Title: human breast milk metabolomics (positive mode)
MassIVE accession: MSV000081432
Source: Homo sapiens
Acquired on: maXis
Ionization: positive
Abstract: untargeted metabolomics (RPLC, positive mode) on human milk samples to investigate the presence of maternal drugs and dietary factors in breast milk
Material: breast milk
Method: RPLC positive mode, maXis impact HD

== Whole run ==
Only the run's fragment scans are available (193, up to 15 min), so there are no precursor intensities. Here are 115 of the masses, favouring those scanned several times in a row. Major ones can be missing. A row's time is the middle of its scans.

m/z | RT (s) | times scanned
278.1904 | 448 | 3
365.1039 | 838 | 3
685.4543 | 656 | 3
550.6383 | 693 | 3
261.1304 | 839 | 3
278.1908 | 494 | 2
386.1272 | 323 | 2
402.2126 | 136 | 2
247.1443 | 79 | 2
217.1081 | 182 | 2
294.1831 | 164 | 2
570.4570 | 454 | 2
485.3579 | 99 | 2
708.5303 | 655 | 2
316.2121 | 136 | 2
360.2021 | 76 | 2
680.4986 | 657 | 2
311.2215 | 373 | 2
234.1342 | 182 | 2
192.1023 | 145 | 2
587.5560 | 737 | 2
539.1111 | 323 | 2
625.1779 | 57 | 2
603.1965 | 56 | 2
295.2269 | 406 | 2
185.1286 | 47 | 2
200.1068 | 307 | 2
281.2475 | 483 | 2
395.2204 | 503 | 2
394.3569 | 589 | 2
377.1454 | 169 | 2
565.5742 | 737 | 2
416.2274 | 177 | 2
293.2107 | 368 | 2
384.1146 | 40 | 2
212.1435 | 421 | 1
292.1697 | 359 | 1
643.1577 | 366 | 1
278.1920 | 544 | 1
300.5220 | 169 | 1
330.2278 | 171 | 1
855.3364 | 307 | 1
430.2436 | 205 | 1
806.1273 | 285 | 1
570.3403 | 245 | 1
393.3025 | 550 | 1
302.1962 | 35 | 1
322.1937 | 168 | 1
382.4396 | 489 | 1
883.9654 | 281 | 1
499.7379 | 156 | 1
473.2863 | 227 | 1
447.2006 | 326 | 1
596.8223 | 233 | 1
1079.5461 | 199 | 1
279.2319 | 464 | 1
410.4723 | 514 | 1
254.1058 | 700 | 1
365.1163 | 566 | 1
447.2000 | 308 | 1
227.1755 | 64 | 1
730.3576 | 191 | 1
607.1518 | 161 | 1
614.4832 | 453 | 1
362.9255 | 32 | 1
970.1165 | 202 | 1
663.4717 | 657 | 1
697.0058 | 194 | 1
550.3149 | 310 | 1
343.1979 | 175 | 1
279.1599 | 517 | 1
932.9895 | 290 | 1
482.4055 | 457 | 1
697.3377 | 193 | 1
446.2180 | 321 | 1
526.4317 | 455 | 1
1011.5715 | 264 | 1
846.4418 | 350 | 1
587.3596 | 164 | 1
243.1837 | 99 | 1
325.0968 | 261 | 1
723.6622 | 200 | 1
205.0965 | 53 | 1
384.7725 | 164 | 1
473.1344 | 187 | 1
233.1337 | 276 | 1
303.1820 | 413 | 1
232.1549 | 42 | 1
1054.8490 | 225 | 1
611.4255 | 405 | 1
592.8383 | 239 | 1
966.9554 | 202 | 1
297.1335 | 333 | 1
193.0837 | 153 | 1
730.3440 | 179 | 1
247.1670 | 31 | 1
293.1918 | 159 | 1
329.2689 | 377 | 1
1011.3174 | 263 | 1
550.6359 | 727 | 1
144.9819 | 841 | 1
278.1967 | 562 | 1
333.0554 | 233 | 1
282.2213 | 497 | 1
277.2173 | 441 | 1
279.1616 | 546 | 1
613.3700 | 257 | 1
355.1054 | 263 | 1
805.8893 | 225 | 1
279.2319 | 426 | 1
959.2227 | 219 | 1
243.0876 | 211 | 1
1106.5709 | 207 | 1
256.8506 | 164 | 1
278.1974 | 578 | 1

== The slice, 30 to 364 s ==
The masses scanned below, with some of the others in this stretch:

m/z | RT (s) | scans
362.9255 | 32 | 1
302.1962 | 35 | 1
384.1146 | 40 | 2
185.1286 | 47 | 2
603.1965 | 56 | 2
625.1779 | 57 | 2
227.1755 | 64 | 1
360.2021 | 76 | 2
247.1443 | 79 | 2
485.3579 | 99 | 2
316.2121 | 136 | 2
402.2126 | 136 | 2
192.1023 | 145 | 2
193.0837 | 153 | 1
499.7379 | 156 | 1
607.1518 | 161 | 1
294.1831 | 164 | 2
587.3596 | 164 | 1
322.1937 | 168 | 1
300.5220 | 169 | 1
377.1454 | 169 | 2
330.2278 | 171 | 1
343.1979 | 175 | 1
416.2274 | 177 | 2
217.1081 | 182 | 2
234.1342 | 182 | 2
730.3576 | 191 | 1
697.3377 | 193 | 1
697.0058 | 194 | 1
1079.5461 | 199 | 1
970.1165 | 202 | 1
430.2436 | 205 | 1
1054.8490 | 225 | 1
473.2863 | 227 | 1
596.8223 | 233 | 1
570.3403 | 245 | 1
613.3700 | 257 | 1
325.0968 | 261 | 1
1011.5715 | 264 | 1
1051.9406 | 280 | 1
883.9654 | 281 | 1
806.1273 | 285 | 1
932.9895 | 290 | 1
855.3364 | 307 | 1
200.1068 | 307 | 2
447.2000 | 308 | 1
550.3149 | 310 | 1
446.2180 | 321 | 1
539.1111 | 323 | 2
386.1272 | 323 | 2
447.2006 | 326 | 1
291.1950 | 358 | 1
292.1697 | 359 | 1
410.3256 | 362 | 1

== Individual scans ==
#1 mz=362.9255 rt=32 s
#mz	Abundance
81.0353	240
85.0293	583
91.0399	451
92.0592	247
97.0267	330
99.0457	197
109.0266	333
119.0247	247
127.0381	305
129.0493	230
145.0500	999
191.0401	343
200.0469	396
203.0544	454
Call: Small ions: 99.0457 C5H7O2+, 85.0293 C4H5O2+, 81.0353 C5H5O+.

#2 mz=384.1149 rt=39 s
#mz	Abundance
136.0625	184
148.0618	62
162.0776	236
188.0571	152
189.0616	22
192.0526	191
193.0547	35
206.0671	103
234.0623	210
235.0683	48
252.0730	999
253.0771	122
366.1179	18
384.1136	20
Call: Level 2: S-N6-succinyladenosine | C14H17N5O8 | [M+H]+ | O=C(O)CC(Nc1ncnc2c1ncn2C1OC(CO)C(O)C1O)C(=O)O. Belongs to Nucleosides, nucleotides, and analogues / Purine nucleosides.
Annotated peaks:
136.0625 C5H6N5+ protonated adenine
252.0730 C9H10N5O4+
384.1136 C14H18N5O8+ precursor

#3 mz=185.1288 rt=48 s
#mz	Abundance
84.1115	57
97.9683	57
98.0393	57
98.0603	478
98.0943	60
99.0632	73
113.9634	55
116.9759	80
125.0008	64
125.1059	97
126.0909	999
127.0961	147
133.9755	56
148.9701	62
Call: Likely formula C9H16N2O2 ([M+H]+, ion C9H17N2O2+).
Annotated peaks:
98.0603 C5H8NO+
126.0909 C7H12NO+
Candidates for C9H16N2O2 [M+H]+, with the chance of each:
N-[3-(2-oxopyrrolidin-1-yl)propyl]acetamide, CC(=O)NCCCN1CCCC1=O: 0.44
none of these: 0.56

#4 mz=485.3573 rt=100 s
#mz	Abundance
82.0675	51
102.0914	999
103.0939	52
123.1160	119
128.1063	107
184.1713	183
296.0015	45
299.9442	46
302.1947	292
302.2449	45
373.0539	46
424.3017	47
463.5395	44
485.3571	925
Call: Likely formula C26H48N2O6 ([M+H]+, ion C26H49N2O6+).
Annotated peaks:
102.0914 C5H12NO+
123.1160 C9H15+
128.1063 C7H14NO+
184.1713 C11H22NO+
302.1947 C15H28NO5+
485.3571 C26H49N2O6+ precursor
Candidates for C26H48N2O6 [M+H]+, with the chance of each:
CC1(C)CC(OC(=O)CCC(=O)OC2CC(C)(C)N(CCO)C(C)(C)C2)CC(C)(C)N1CCO: 0.53
CCON1C(C)(C)CC(OC(=O)CCC(=O)OC2CC(C)(C)N(OCC)C(C)(C)C2)CC1(C)C: 0.04
none of these: 0.43

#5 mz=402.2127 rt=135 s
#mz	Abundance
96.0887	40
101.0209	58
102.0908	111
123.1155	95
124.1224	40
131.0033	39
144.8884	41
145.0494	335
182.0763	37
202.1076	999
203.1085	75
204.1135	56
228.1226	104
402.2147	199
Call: Likely formula C19H31NO8 ([M+H]+, ion C19H32NO8+). Likely class: Carboxylic acids and derivatives.
Annotated peaks:
102.0908 C5H12NO+
123.1155 C9H15+
145.0494 C6H9O4+
202.1076 C9H16NO4+
228.1226 C11H18NO4+
402.2147 C19H32NO8+ precursor
Candidates for C19H31NO8 [M+H]+, with the chance of each:
CC1(C)CC(OC(=O)CCC(=O)O)CC(C)(C)N1CCOC(=O)CCC(=O)O (in silico): 0.22
none of these: 0.78

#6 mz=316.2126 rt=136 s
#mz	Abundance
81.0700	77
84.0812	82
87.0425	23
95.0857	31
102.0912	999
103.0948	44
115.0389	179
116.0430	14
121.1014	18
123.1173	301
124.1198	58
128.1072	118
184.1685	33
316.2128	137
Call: Likely formula C16H29NO5 ([M+H]+, ion C16H30NO5+). Likely class: Fatty Acyls.
Annotated peaks:
81.0700 C6H9+
84.0812 C5H10N+
102.0912 C5H12NO+
115.0389 C5H7O3+
123.1173 C9H15+
128.1072 C7H14NO+
316.2128 C16H30NO5+ precursor
Candidates for C16H29NO5 [M+H]+, with the chance of each:
COC(=O)CCC(=O)OCCN1C(C)(C)CC(O)CC1(C)C: 0.11
CC1(C)CC(OC(=O)CCCC(=O)O)CC(C)(C)N1CCO (in silico): 0.03
COC(=O)CCC(=O)OC1CC(C)(C)N(CCO)C(C)(C)C1 (in silico): 0.03
none of these: 0.83

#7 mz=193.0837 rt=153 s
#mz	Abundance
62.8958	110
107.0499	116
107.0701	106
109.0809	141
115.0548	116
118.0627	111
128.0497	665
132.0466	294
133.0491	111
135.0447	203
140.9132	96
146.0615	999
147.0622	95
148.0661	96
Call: Small ions: 107.0701 C4H11O3+.

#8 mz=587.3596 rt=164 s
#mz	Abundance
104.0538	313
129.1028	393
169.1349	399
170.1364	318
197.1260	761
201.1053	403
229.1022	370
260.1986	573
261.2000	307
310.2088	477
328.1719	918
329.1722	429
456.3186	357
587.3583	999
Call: Likely formula C27H50N6O6S ([M+H]+, ion C27H51N6O6S+). Likely class: Polypeptides.
Annotated peaks:
104.0538 C4H10NS+
129.1028 C6H13N2O+
169.1349 C9H17N2O+
197.1260 C5H17N4O4+
201.1053 C9H17N2OS+
260.1986 C12H26N3O3+
261.2000 C13H29N2OS+
328.1719 C15H26N3O3S+
587.3583 C27H51N6O6S+ precursor
Candidates for C27H50N6O6S [M+H]+, with the chance of each:
CSCCC(N)C(=O)N1CCCC1C(=O)NC(C(=O)NC(CC(C)C)C(=O)NC(CCCCN)C(=O)O)C(C)C (in silico): 0.12
CCC(C)C(NC(=O)C(NC(=O)C1CCCN1C(=O)C(N)CCSC)C(C)C)C(=O)NC(CCCCN)C(=O)O (in silico): 0.06
CSCCC(NC(=O)C1CCCN1C(=O)C(N)C(C)C)C(=O)NC(CC(C)C)C(=O)NC(CCCCN)C(=O)O: 0.05
none of these: 0.77

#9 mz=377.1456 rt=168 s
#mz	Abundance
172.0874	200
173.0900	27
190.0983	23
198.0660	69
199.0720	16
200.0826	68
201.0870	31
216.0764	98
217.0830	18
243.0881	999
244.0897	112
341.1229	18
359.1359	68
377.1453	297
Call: [M+H]+ of C17H20N4O6. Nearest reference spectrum Riboflavin, Cc1cc2nc3c(O)nc(=O)nc-3n(CC(O)C(O)C(O)CO)c2cc1C; the fit is partial, so an isomer is as likely. (Organoheterocyclic compounds / Pteridines and derivatives).
Annotated peaks:
172.0874 C10H10N3+
198.0660 C11H8N3O+
200.0826 C11H10N3O+
341.1229 C17H17N4O4+
359.1359 C17H19N4O5+
377.1453 C17H21N4O6+ precursor

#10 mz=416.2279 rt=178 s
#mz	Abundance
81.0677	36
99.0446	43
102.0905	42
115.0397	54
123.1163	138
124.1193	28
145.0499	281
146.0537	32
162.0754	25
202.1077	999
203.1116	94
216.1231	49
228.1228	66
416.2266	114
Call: Likely formula C20H33NO8 ([M+H]+, ion C20H34NO8+).
Annotated peaks:
99.0446 C5H7O2+
102.0905 C5H12NO+
115.0397 C5H7O3+
123.1163 C9H15+
145.0499 C6H9O4+
202.1077 C9H16NO4+
216.1231 C10H18NO4+
228.1228 C11H18NO4+
416.2266 C20H34NO8+ precursor
Candidates for C20H33NO8 [M+H]+, with the chance of each:
COC(=O)CCC(=O)OC1CC(C)(C)N(CCOC(=O)CCC(=O)O)C(C)(C)C1 (in silico): 0.21
none of these: 0.79

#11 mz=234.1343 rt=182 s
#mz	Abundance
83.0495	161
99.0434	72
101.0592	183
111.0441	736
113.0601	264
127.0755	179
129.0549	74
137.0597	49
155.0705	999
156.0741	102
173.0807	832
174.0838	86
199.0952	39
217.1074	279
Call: Composition C10H20NO5+; not identified further.
Annotated peaks:
83.0495 C5H7O+
99.0434 C5H7O2+
101.0592 C5H9O2+
111.0441 C6H7O2+
113.0601 C6H9O2+
127.0755 C7H11O2+
129.0549 C6H9O3+
137.0597 C8H9O2+
155.0705 C8H11O3+
173.0807 C8H13O4+
217.1074 C10H17O5+

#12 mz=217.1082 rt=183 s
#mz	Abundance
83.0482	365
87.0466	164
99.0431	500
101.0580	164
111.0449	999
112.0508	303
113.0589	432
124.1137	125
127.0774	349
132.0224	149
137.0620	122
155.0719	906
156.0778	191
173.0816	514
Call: [M+H]+ of C10H16O5; best candidate, uncertain: Lactone G (AA-DEG), O=C1CCCCC(=O)OCCOCCO1. A better scan would help confirm this.
Annotated peaks:
83.0482 C5H7O+
99.0431 C5H7O2+
111.0449 C6H7O2+
113.0589 C6H9O2+
155.0719 C8H11O3+
173.0816 C8H13O4+
Candidates for C10H16O5 [M+H]+, with the chance of each:
Lactone G (AA-DEG), O=C1CCCCC(=O)OCCOCCO1: 0.58
none of these: 0.42

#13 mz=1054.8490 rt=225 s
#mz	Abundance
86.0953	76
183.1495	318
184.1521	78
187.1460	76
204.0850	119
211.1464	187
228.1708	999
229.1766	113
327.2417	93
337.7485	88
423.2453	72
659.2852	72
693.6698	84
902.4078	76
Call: Small ions: 86.0953 C5H12N+.

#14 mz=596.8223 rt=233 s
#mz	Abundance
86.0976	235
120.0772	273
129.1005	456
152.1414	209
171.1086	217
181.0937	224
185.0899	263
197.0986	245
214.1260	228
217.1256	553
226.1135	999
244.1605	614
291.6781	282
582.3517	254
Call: Small ions: 86.0976 C5H12N+. Possible markers: 86.0976 (leucine or isoleucine immonium).

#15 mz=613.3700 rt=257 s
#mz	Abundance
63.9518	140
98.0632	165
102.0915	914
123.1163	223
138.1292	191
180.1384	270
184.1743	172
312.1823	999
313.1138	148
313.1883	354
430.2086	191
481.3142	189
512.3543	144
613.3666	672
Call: Small ions: 138.1292 C9H16N+.

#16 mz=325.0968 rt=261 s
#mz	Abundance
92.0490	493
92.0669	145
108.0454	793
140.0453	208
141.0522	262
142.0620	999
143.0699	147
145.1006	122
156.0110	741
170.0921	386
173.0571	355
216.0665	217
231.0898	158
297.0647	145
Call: Likely formula C13H16N4O4S ([M+H]+, ion C13H17N4O4S+). Likely class: Benzene and substituted derivatives.
Annotated peaks:
92.0490 C6H6N+
108.0454 C6H6NO+
140.0453 C5H6N3O2+
142.0620 C5H8N3O2+
143.0699 C7H11O3+
145.1006 C11H13+
156.0110 C6H6NO2S+
170.0921 C7H12N3O2+
173.0571 C6H9N2O4+
216.0665 C12H10NO3+
297.0647 C11H13N4O4S+
Candidates for C13H16N4O4S [M+H]+, with the chance of each:
CCOc1ncnc(NS(=O)(=O)c2ccc(N)cc2)c1OC: 0.15
CCOc1cc(NS(=O)(=O)c2ccc(N)cc2)nc(OC)n1 (in silico): 0.14
none of these: 0.71

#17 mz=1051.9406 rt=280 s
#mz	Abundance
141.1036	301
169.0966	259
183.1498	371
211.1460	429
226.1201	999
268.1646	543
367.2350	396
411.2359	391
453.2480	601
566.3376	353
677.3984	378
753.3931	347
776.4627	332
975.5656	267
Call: Unknown.

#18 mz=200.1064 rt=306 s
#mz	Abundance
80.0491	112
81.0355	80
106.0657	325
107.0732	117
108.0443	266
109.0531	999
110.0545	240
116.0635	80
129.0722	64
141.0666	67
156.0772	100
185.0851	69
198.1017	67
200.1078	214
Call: Likely formula C13H13NO ([M+H]+, ion C13H14NO+).
Annotated peaks:
80.0491 C5H6N+
106.0657 C7H8N+
108.0443 C6H6NO+
Candidates for C13H13NO [M+H]+, with the chance of each:
p-(p-Toluidino)phenol, Cc1ccc(Nc2ccc(O)cc2)cc1: 0.37
3-(4-methylanilino)phenol, Cc1ccc(Nc2cccc(O)c2)cc1: 0.05
4-(3-methylanilino)phenol, Cc1cccc(Nc2ccc(O)cc2)c1: 0.04
4-(2-methylanilino)phenol, Cc1ccccc1Nc1ccc(O)cc1: 0.03
none of these: 0.51

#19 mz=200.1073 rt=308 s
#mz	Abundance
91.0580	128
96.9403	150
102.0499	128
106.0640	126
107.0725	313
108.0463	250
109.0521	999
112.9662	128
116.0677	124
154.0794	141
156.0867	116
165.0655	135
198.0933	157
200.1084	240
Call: Likely formula C13H13NO ([M+H]+, ion C13H14NO+).
Annotated peaks:
106.0640 C7H8N+
108.0463 C6H6NO+
200.1084 C13H14NO+ precursor
Candidates for C13H13NO [M+H]+, with the chance of each:
p-(p-Toluidino)phenol, Cc1ccc(Nc2ccc(O)cc2)cc1: 0.37
none of these: 0.63

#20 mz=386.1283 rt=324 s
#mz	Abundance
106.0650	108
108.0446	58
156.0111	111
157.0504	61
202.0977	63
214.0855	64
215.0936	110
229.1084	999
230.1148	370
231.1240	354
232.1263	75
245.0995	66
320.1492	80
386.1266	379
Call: Likely formula C18H19N5O3S ([M+H]+, ion C18H20N5O3S+). Likely class: Benzene and substituted derivatives.
Annotated peaks:
106.0650 C7H8N+
108.0446 C6H6NO+
156.0111 C6H6NO2S+
157.0504 C8H5N4+
202.0977 C11H12N3O+
215.0936 C11H11N4O+
229.1084 C12H13N4O+
231.1240 C12H15N4O+
245.0995 C15H17OS+
320.1492 C18H18N5O+
386.1266 C18H20N5O3S+ precursor
Candidates for C18H19N5O3S [M+H]+, with the chance of each:
Nc1ccc(S(=O)(=O)Nc2nc3ccccc3nc2N2CCOCC2)cc1: 0.11
none of these: 0.89

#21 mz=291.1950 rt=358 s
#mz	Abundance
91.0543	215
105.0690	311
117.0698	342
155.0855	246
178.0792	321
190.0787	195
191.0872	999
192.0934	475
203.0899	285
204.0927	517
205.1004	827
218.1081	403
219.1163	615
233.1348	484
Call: No confident match or formula.

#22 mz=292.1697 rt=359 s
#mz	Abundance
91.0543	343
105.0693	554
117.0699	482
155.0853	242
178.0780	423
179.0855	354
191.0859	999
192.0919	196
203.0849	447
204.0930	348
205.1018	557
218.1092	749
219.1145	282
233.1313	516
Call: Composition C20H22NO+; not identified further. Likely class: Dibenzocycloheptenes.
Annotated peaks:
91.0543 C7H7+
105.0693 C8H9+
117.0699 C9H9+
155.0853 C12H11+
179.0855 C14H11+
191.0859 C15H11+
203.0849 C16H11+
205.1018 C16H13+
233.1313 C18H17+

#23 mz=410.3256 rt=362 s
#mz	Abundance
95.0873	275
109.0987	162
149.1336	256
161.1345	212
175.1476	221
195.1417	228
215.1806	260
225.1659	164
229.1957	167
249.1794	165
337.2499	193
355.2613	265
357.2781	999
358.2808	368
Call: Composition C24H44NO4+; not identified further. Likely class: Steroids and steroid derivatives.
Annotated peaks:
95.0873 C7H11+
149.1336 C11H17+
161.1345 C12H17+
175.1476 C13H19+
215.1806 C16H23+
225.1659 C17H21+
357.2781 C24H37O2+
Candidates for C24H40O4 [M+NH4]+, with the chance of each:
Isodeoxycholic acid, CC(CCC(=O)O)C1CCC2C3C(O)CC4CCCCC4(C)C3CC(O)C12C: 0.05
Hyodeoxycholic acid, CC(CCC(=O)O)C1CCC2C3CC(O)C4CC(O)CCC4(C)C3CCC12C: 0.04
Deoxycholic acid, CC(CCC(=O)O)C1CCC2C3CCC4CC(O)CCC4(C)C3CC(O)C12C: 0.03
none of these: 0.88

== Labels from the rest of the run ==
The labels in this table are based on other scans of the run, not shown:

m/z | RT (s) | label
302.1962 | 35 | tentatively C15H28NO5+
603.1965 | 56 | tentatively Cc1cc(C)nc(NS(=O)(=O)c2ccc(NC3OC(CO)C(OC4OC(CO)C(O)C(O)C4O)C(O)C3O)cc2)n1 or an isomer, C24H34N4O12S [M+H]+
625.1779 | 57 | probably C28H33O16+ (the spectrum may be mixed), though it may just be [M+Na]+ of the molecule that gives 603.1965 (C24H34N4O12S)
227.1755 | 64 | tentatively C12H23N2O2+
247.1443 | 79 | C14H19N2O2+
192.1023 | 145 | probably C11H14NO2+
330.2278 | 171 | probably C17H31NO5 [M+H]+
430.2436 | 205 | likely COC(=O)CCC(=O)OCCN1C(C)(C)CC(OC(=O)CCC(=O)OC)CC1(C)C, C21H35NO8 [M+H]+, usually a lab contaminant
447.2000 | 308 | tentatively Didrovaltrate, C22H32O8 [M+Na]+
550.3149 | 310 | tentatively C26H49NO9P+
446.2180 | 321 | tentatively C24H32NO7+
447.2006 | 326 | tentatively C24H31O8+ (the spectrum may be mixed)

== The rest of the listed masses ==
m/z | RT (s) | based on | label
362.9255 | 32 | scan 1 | not assigned
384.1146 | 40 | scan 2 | putatively S-N6-succinyladenosine, C14H17N5O8 [M+H]+
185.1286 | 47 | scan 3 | probably C9H16N2O2 [M+H]+
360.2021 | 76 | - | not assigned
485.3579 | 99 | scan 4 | probably C26H48N2O6 [M+H]+
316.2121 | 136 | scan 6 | probably C16H29NO5 [M+H]+
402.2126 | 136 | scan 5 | probably C19H31NO8 [M+H]+
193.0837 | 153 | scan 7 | not assigned
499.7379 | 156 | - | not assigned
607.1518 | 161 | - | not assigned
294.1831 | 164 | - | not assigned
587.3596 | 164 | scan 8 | probably C27H50N6O6S [M+H]+
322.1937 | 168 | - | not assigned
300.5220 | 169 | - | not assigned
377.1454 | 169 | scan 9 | tentatively Riboflavin or an isomer, C17H20N4O6 [M+H]+
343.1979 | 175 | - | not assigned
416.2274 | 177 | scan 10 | probably C20H33NO8 [M+H]+
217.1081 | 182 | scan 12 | tentatively Lactone G (AA-DEG), C10H16O5 [M+H]+, usually a lab contaminant
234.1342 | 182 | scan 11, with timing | probably [M+NH4]+ of the molecule that gives 217.1081 (tentatively Lactone G (AA-DEG)), usually a lab contaminant
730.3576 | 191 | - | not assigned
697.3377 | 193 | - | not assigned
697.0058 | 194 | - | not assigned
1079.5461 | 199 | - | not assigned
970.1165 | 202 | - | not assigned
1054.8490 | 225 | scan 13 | not assigned
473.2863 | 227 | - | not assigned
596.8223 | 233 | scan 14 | not assigned
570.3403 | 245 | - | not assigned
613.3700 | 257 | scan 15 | not assigned
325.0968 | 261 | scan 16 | probably C13H16N4O4S [M+H]+
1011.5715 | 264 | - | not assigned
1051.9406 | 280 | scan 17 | not assigned
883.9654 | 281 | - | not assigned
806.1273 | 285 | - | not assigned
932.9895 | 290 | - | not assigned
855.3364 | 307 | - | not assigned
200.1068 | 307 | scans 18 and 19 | probably C13H13NO [M+H]+
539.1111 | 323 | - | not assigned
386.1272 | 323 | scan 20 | probably C18H19N5O3S [M+H]+
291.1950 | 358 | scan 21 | not assigned
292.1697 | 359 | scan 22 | C20H22NO+
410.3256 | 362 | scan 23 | C24H44NO4+

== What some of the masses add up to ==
- At 182 s, 2 masses probably come from one molecule, tentatively Lactone G (AA-DEG) (C10H16O5), usually a lab contaminant: 217.1081 [M+H]+ and 234.1342 [M+NH4]+.